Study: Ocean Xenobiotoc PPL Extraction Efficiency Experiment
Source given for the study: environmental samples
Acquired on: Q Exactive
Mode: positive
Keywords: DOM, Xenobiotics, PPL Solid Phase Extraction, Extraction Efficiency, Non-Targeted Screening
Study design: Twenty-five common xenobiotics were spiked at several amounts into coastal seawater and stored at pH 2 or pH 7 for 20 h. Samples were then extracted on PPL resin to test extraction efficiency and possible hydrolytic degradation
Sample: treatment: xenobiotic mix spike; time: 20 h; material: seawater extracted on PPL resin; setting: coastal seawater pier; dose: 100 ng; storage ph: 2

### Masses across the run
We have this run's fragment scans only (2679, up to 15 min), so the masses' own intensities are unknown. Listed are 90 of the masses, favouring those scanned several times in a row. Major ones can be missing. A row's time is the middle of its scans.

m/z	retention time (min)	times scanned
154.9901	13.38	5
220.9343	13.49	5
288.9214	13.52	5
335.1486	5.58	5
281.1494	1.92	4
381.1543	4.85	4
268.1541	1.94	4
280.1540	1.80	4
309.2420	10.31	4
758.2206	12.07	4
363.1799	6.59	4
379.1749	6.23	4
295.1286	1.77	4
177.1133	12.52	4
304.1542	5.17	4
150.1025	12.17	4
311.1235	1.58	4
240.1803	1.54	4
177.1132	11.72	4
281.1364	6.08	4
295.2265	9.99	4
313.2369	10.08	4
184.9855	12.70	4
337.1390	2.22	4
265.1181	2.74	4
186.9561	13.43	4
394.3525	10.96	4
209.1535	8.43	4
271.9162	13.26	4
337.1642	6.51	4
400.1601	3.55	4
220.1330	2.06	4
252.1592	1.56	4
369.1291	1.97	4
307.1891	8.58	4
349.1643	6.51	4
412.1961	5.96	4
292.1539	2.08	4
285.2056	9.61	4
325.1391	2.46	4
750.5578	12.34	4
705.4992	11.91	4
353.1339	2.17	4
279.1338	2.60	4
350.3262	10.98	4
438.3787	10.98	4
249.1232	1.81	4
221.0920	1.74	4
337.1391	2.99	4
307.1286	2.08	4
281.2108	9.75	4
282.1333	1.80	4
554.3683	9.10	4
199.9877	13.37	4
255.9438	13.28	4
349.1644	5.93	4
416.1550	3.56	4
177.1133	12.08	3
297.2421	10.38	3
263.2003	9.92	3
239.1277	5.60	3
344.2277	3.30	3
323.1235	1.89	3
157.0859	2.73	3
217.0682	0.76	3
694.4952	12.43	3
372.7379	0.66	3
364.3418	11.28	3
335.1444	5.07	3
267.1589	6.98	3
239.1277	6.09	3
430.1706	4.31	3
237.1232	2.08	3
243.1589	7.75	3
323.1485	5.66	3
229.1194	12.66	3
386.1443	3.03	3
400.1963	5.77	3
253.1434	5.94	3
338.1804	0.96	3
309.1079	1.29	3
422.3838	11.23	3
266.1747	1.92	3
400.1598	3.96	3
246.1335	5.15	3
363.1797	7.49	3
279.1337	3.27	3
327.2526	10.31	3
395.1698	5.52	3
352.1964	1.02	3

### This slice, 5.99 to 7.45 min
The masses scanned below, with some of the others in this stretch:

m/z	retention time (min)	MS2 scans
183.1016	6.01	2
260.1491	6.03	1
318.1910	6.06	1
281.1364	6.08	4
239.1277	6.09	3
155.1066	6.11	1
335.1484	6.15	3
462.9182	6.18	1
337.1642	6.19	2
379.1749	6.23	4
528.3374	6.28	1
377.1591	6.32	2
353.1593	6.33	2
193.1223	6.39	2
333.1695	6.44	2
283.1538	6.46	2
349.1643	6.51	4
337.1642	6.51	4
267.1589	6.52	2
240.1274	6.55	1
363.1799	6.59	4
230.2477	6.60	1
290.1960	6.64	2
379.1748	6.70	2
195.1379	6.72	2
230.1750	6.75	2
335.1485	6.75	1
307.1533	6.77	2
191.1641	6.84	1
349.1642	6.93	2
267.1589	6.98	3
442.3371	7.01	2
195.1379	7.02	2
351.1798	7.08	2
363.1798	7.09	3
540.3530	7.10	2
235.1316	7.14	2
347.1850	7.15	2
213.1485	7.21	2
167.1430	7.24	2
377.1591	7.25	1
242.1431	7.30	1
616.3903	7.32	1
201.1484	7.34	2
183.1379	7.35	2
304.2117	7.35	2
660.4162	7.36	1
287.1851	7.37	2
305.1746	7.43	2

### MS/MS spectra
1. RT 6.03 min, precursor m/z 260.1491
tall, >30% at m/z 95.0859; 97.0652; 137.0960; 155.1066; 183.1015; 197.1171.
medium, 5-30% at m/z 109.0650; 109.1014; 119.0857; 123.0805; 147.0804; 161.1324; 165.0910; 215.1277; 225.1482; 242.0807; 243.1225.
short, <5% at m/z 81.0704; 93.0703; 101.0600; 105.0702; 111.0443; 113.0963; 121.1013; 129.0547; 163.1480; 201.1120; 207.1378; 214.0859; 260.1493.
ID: Likely formula C12H18O5 ([M+NH4]+, ion C12H22NO5+). Estimated probability 0.99.
Annotated peaks:
81.0704 C6H9+
95.0859 C7H11+
97.0652 C6H9O+
101.0600 C5H9O2+
109.0650 C7H9O+
109.1014 C8H13+
111.0443 C6H7O2+
119.0857 C9H11+
137.0960 C9H13O+
147.0804 C10H11O+
155.1066 C9H15O2+
165.0910 C10H13O2+
183.1015 C10H15O3+ loss of C2H7NO2
197.1171 C11H17O3+ loss of CH5NO2
215.1277 C11H19O4+ loss of CH3NO
243.1225 C12H19O5+ loss of NH3
260.1493 C12H22NO5+ (precursor)

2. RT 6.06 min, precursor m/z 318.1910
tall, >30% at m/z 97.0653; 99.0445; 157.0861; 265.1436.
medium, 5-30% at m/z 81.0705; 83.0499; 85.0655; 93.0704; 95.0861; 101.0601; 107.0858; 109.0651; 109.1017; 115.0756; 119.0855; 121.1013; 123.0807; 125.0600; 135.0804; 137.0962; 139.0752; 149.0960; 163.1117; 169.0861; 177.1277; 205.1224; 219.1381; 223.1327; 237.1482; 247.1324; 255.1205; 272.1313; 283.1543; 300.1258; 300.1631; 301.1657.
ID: The ion is C15H28NO6+. Estimated probability 1.00.
Annotated peaks:
81.0705 C6H9+
83.0499 C5H7O+
85.0655 C5H9O+
93.0704 C7H9+
95.0861 C7H11+
97.0653 C6H9O+
99.0445 C5H7O2+
101.0601 C5H9O2+
107.0858 C8H11+
109.0651 C7H9O+
109.1017 C8H13+
115.0756 C6H11O2+
119.0855 C9H11+
125.0600 C7H9O2+
135.0804 C9H11O+
137.0962 C9H13O+
139.0752 C8H11O2+
149.0960 C10H13O+
157.0861 C8H13O3+
163.1117 C11H15O+
169.0861 C9H13O3+
177.1277 C12H17O+
205.1224 C13H17O2+
219.1381 C14H19O2+
223.1327 C13H19O3+
237.1482 C14H21O3+
265.1436 C15H21O4+ loss of 2 H2O + NH3
283.1543 C15H23O5+ loss of H2O + NH3
301.1657 C15H25O6+ loss of NH3

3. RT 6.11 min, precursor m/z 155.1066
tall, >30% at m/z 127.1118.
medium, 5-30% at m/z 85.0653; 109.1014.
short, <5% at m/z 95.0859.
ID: The ion is C9H15O2+. Estimated probability 1.00.
Annotated peaks:
85.0653 C5H9O+ loss of C4H6O
109.1014 C8H13+ loss of CH2O2
127.1118 C8H15O+ loss of CO

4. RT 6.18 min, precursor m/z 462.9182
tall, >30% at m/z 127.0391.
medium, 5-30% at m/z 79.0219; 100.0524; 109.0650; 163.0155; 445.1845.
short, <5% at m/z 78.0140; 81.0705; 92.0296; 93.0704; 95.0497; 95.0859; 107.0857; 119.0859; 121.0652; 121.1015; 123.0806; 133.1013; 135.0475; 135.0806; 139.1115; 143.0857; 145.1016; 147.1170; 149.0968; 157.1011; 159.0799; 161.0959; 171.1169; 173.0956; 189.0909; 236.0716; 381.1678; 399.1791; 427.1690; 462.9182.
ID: Small ions: 127.0391 C6H7O3+, 109.0650 C7H9O+. Formula: undetermined. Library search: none.

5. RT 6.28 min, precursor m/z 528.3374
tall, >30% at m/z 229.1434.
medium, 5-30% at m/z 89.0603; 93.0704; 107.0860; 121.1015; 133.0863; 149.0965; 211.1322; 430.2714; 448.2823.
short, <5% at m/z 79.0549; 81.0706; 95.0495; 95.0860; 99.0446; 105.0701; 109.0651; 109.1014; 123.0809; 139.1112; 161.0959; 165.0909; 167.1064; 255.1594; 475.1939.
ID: Small ions: 149.0965 C10H13O+, 133.0863 C6H13O3+, 107.0860 C8H11+, 93.0704 C7H9+, 89.0603 C4H9O2+. Formula: undetermined. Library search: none.

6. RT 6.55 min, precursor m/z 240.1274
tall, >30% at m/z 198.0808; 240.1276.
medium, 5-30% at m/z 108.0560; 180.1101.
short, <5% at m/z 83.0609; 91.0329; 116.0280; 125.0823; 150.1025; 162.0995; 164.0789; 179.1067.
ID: Likely formula C10H17N5S ([M+H]+, ion C10H18N5S+). Estimated probability 0.84.
Annotated peaks:
83.0609 C4H7N2+
91.0329 C2H7N2S+
108.0560 C5H6N3+
150.1025 C8H12N3+ loss of C2H6N2S
198.0808 C7H12N5S+ loss of C3H6
240.1276 C10H18N5S+ (precursor)

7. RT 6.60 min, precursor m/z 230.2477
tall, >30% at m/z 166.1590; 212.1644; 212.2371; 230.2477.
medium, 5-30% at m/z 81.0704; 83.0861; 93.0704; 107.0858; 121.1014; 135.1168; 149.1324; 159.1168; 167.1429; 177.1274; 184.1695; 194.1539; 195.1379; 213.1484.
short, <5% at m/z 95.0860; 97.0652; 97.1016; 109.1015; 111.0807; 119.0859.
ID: Likely formula C14H31NO ([M+H]+, ion C14H32NO+). Some main peaks are unassigned, so the spectrum may be mixed.

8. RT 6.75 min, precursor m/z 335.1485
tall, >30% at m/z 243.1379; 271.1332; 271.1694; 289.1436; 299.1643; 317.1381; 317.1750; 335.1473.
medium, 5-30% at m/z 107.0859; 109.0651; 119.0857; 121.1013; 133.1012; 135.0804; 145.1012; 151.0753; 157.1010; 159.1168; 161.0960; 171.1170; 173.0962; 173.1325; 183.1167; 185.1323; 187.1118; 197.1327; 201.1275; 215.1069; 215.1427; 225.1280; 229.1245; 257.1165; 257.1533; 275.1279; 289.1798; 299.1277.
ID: Mass differences fit H2O to 317.1381, CH2O2 to 289.1436, CH2O2 + H2O to 271.1332, C6H8O6 to 159.1168. Small ions: 173.1325 C13H17+, 173.0962 C12H13O+, 171.1170 C13H15+, 159.1168 C12H15+, 145.1012 C11H13+, 135.0804 C9H11O+, 133.1012 C10H13+, 119.0857 C9H11+, 109.0651 C7H9O+, 107.0859 C8H11+. Formula: undetermined. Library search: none.

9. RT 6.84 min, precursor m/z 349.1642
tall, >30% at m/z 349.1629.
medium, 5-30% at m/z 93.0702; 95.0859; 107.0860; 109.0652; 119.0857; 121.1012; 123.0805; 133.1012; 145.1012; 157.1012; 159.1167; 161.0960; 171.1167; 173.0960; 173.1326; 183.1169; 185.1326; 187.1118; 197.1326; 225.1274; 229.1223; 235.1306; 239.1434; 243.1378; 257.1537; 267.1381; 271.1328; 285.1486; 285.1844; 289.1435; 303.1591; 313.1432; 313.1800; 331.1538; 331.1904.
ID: Mass differences fit H2O to 331.1538, 2 H2O to 313.1432, CH2O2 to 303.1591, CH2O2 + H2O to 285.1486. Small ions: 173.1326 C13H17+, 157.1012 C12H13+, 145.1012 C11H13+, 133.1012 C10H13+, 119.0857 C9H11+, 109.0652 C7H9O+, 107.0860 C8H11+, 95.0859 C7H11+, 93.0702 C7H9+. Formula: undetermined. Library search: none.

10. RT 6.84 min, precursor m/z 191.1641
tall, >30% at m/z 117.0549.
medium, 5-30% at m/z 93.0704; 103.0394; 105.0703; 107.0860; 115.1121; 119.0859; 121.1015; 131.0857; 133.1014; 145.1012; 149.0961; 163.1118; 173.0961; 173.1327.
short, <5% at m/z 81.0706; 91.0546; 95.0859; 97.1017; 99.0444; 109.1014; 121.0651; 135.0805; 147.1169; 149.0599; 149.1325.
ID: Best ion formula, uncertain: C10H23O3+. This spectrum alone may not be enough to confirm it. Some main peaks are unassigned, so the spectrum may be mixed.

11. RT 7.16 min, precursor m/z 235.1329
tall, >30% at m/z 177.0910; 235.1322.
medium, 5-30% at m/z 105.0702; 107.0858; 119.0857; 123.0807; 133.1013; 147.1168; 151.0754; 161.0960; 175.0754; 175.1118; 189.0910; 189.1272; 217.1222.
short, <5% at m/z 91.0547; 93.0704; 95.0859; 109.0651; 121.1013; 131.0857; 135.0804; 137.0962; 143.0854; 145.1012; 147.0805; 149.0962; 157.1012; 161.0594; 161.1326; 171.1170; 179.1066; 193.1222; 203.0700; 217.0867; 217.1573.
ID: The ion is C14H19O3+. Estimated probability 1.00.
Annotated peaks:
91.0547 C7H7+
93.0704 C7H9+
95.0859 C7H11+
105.0702 C8H9+
107.0858 C8H11+
109.0651 C7H9O+
119.0857 C9H11+
131.0857 C10H11+
133.1013 C10H13+
135.0804 C9H11O+
137.0962 C9H13O+ loss of C5H6O2
143.0854 C11H11+ loss of C3H8O3
145.1012 C11H13+ loss of C3H6O3
147.0805 C10H11O+ loss of C4H8O2
147.1168 C11H15+ loss of C3H4O3
149.0962 C10H13O+ loss of C4H6O2
151.0754 C9H11O2+ loss of C5H8O
157.1012 C12H13+ loss of C2H6O3
161.0594 C10H9O2+ loss of C4H10O
161.0960 C11H13O+ loss of C3H6O2
161.1326 C12H17+ loss of C2H2O3
171.1170 C13H15+ loss of CH2O2 + H2O
175.0754 C11H11O2+ loss of C3H8O
175.1118 C12H15O+ loss of C2H4O2
177.0910 C11H13O2+ loss of C3H6O
179.1066 C11H15O2+ loss of C3H4O
189.0910 C12H13O2+ loss of C2H6O
189.1272 C13H17O+ loss of CH2O2
193.1222 C12H17O2+ loss of C2H2O
217.1222 C14H17O2+ loss of H2O
235.1322 C14H19O3+ (precursor)

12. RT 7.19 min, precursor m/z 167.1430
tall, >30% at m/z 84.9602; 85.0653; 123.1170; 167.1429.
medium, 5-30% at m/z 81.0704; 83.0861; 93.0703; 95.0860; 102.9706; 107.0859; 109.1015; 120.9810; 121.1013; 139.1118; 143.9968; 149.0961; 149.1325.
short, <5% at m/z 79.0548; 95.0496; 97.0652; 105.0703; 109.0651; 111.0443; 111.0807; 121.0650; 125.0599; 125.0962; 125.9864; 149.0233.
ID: The ion is C11H19O+. Estimated probability 1.00.
Annotated peaks:
79.0548 C6H7+ loss of C5H12O
81.0704 C6H9+ loss of C5H10O
83.0861 C6H11+ loss of C5H8O
85.0653 C5H9O+ loss of C6H10
93.0703 C7H9+ loss of C4H10O
95.0860 C7H11+ loss of C4H8O
97.0652 C6H9O+ loss of C5H10
107.0859 C8H11+ loss of C3H8O
109.0651 C7H9O+ loss of C4H10
109.1015 C8H13+ loss of C3H6O
123.1170 C9H15+ loss of C2H4O
125.0962 C8H13O+ loss of C3H6
139.1118 C9H15O+ loss of C2H4
149.1325 C11H17+ loss of H2O
167.1429 C11H19O+ (precursor)
Possible structures for C11H18O [M+H]+ (probability):
24% 2,6,6-Trimethyl-1-cyclohexene-1-acetaldehyde, CC1=C(CC=O)C(C)(C)CCC1
76% something else

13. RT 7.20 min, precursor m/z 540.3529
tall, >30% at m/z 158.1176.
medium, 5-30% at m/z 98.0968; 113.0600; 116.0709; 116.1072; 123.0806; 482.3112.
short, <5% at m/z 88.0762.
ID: The ion is C29H50NO8+. Estimated probability 1.00. Class: Organooxygen compounds.
Annotated peaks:
98.0968 C6H12N+
113.0600 C6H9O2+
116.0709 C5H10NO2+
116.1072 C6H14NO+
158.1176 C8H16NO2+
482.3112 C26H44NO7+ loss of C3H6O

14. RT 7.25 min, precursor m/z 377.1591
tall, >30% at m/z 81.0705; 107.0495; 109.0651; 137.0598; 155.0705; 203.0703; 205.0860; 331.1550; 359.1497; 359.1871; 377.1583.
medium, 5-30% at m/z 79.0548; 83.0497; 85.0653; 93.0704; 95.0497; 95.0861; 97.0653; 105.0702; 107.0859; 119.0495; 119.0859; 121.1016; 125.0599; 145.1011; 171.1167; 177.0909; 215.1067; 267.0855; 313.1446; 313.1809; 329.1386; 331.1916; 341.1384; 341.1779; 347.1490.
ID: The ion is C20H25O7+. Estimated probability 1.00.
Annotated peaks:
79.0548 C6H7+
81.0705 C6H9+
83.0497 C5H7O+
85.0653 C5H9O+
93.0704 C7H9+
95.0497 C6H7O+
95.0861 C7H11+
97.0653 C6H9O+
105.0702 C8H9+
107.0495 C7H7O+
107.0859 C8H11+
109.0651 C7H9O+
119.0495 C8H7O+
119.0859 C9H11+
125.0599 C7H9O2+
137.0598 C8H9O2+
145.1011 C11H13+
155.0705 C8H11O3+
171.1167 C13H15+
177.0909 C11H13O2+
203.0703 C12H11O3+
205.0860 C12H13O3+
215.1067 C14H15O2+
313.1446 C19H21O4+ loss of CH2O2 + H2O
329.1386 C19H21O5+ loss of CH4O2
331.1550 C19H23O5+ loss of CH2O2
341.1384 C20H21O5+ loss of 2 H2O
347.1490 C19H23O6+ loss of CH2O
359.1497 C20H23O6+ loss of H2O
377.1583 C20H25O7+ (precursor)

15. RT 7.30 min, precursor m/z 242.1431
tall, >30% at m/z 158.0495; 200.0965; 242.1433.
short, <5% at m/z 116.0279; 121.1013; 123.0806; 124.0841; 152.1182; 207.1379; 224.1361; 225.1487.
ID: [M+H]+, C10H19N5S, CSc1nc(NC(C)C)nc(NC(C)C)n1, Prometryn [level 2].
Annotated peaks:
116.0279 C3H6N3S+
152.1182 C8H14N3+ loss of C2H6N2S
200.0965 C7H14N5S+ loss of C3H6
242.1433 C10H20N5S+ (precursor)

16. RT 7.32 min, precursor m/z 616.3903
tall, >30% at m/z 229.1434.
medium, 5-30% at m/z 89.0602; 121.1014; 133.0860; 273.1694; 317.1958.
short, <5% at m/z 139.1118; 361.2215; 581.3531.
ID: Likely formula C28H54O13 ([M+NH4]+, ion C28H58NO13+). Estimated probability 0.97.
Annotated peaks:
89.0602 C4H9O2+
133.0860 C6H13O3+
139.1118 C9H15O+
229.1434 C12H21O4+
317.1958 C16H29O6+
581.3531 C28H53O12+ loss of H2O + NH3
Possible structures for C28H54O13 [M+NH4]+ (probability):
9% O=C(CCCCCCCCC(=O)OCCOCCOCCOCCOCCO)OCCOCCOCCOCCO (in silico)
7% O=C(O)CCCCCCCCC(=O)OCCOCCOCCOCCOCCOCCOCCOCCOCCO (in silico)
84% something else

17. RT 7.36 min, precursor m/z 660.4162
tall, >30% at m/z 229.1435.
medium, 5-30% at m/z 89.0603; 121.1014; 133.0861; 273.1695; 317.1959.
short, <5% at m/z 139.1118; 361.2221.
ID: Likely formula C30H58O14 ([M+NH4]+, ion C30H62NO14+). Estimated probability 0.99.
Annotated peaks:
89.0603 C4H9O2+
133.0861 C6H13O3+
139.1118 C9H15O+
229.1435 C12H21O4+
273.1695 C14H25O5+
317.1959 C16H29O6+
361.2221 C18H33O7+
Possible structures for C30H58O14 [M+NH4]+ (probability):
11% O=C(CCCCCCCCC(=O)OCCOCCOCCOCCOCCO)OCCOCCOCCOCCOCCO (in silico)
5% O=C(O)CCCCCCCCC(=O)OCCOCCOCCOCCOCCOCCOCCOCCOCCOCCO (in silico)
84% something else

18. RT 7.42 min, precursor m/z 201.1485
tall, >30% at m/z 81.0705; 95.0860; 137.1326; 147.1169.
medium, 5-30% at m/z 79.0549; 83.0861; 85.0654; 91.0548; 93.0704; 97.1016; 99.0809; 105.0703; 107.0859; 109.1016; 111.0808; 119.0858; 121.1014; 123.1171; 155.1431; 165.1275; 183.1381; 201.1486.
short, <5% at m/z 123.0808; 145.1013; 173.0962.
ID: Level 3: related to FA 12:2;O2, with -CO (-27.9949 Da). That gives C11H20O3 ([M+H]+). The scaffold is a hypothesis.
Annotated peaks:
79.0549 C6H7+
81.0705 C6H9+
83.0861 C6H11+
85.0654 C5H9O+
91.0548 C7H7+
93.0704 C7H9+
95.0860 C7H11+
99.0809 C6H11O+
105.0703 C8H9+
107.0859 C8H11+
109.1016 C8H13+ loss of C3H8O3
119.0858 C9H11+
123.1171 C9H15+ loss of C2H6O3
137.1326 C10H17+ loss of CH2O2 + H2O
147.1169 C11H15+ loss of 3 H2O
155.1431 C10H19O+ loss of CH2O2
165.1275 C11H17O+ loss of 2 H2O
183.1381 C11H19O2+ loss of H2O
201.1486 C11H21O3+ (precursor)

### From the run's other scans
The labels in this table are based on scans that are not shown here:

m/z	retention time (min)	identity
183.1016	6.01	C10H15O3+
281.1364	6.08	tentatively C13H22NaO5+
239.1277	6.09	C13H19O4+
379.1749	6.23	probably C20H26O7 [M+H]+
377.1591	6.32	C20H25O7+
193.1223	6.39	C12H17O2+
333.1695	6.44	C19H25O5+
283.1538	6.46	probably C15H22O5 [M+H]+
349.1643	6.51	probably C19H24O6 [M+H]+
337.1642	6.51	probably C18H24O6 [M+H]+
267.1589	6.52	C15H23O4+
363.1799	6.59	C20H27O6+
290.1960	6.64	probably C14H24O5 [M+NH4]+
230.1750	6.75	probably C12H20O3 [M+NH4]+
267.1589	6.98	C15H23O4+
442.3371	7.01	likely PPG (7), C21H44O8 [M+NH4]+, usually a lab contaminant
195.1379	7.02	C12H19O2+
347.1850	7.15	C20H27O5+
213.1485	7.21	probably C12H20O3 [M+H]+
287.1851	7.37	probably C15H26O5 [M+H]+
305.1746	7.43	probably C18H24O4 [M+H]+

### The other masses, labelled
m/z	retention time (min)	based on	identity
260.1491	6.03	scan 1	probably C12H18O5 [M+NH4]+
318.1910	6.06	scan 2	C15H28NO6+
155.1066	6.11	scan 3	C9H15O2+
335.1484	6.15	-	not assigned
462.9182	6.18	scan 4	not assigned
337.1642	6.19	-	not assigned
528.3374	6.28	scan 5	not assigned
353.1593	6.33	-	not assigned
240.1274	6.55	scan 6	probably C10H17N5S [M+H]+
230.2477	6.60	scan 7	probably C14H31NO [M+H]+ (the spectrum may be mixed)
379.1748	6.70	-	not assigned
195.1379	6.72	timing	probably [M+H-H2O]+ of the molecule that gives 230.1750 (C12H20O3)
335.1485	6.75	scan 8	not assigned
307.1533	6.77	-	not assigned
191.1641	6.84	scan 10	tentatively C10H23O3+ (the spectrum may be mixed)
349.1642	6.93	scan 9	not assigned
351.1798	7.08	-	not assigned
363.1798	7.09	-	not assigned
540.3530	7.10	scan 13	C29H50NO8+
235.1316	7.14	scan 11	C14H19O3+
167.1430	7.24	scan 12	C11H19O+
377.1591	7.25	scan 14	C20H25O7+
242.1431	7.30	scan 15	putatively Prometryn, C10H19N5S [M+H]+
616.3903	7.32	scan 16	probably C28H54O13 [M+NH4]+
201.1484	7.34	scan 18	probably C11H20O3 [M+H]+
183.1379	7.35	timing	probably [M+H-H2O]+ of the molecule that gives 201.1484 (C11H20O3)
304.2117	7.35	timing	probably [M+NH4]+ of the molecule that gives 287.1851 (C15H26O5)
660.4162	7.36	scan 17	probably C30H58O14 [M+NH4]+

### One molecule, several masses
- At 6.75 min, 2 masses probably come from one molecule, C12H20O3: 230.1750 [M+NH4]+ and 195.1379 [M+H-H2O]+.
- At 7.34 min, 2 masses probably come from one molecule, C11H20O3: 201.1484 [M+H]+ and 183.1379 [M+H-H2O]+.
- At 7.37 min, 2 masses probably come from one molecule, C15H26O5: 287.1851 [M+H]+ and 304.2117 [M+NH4]+.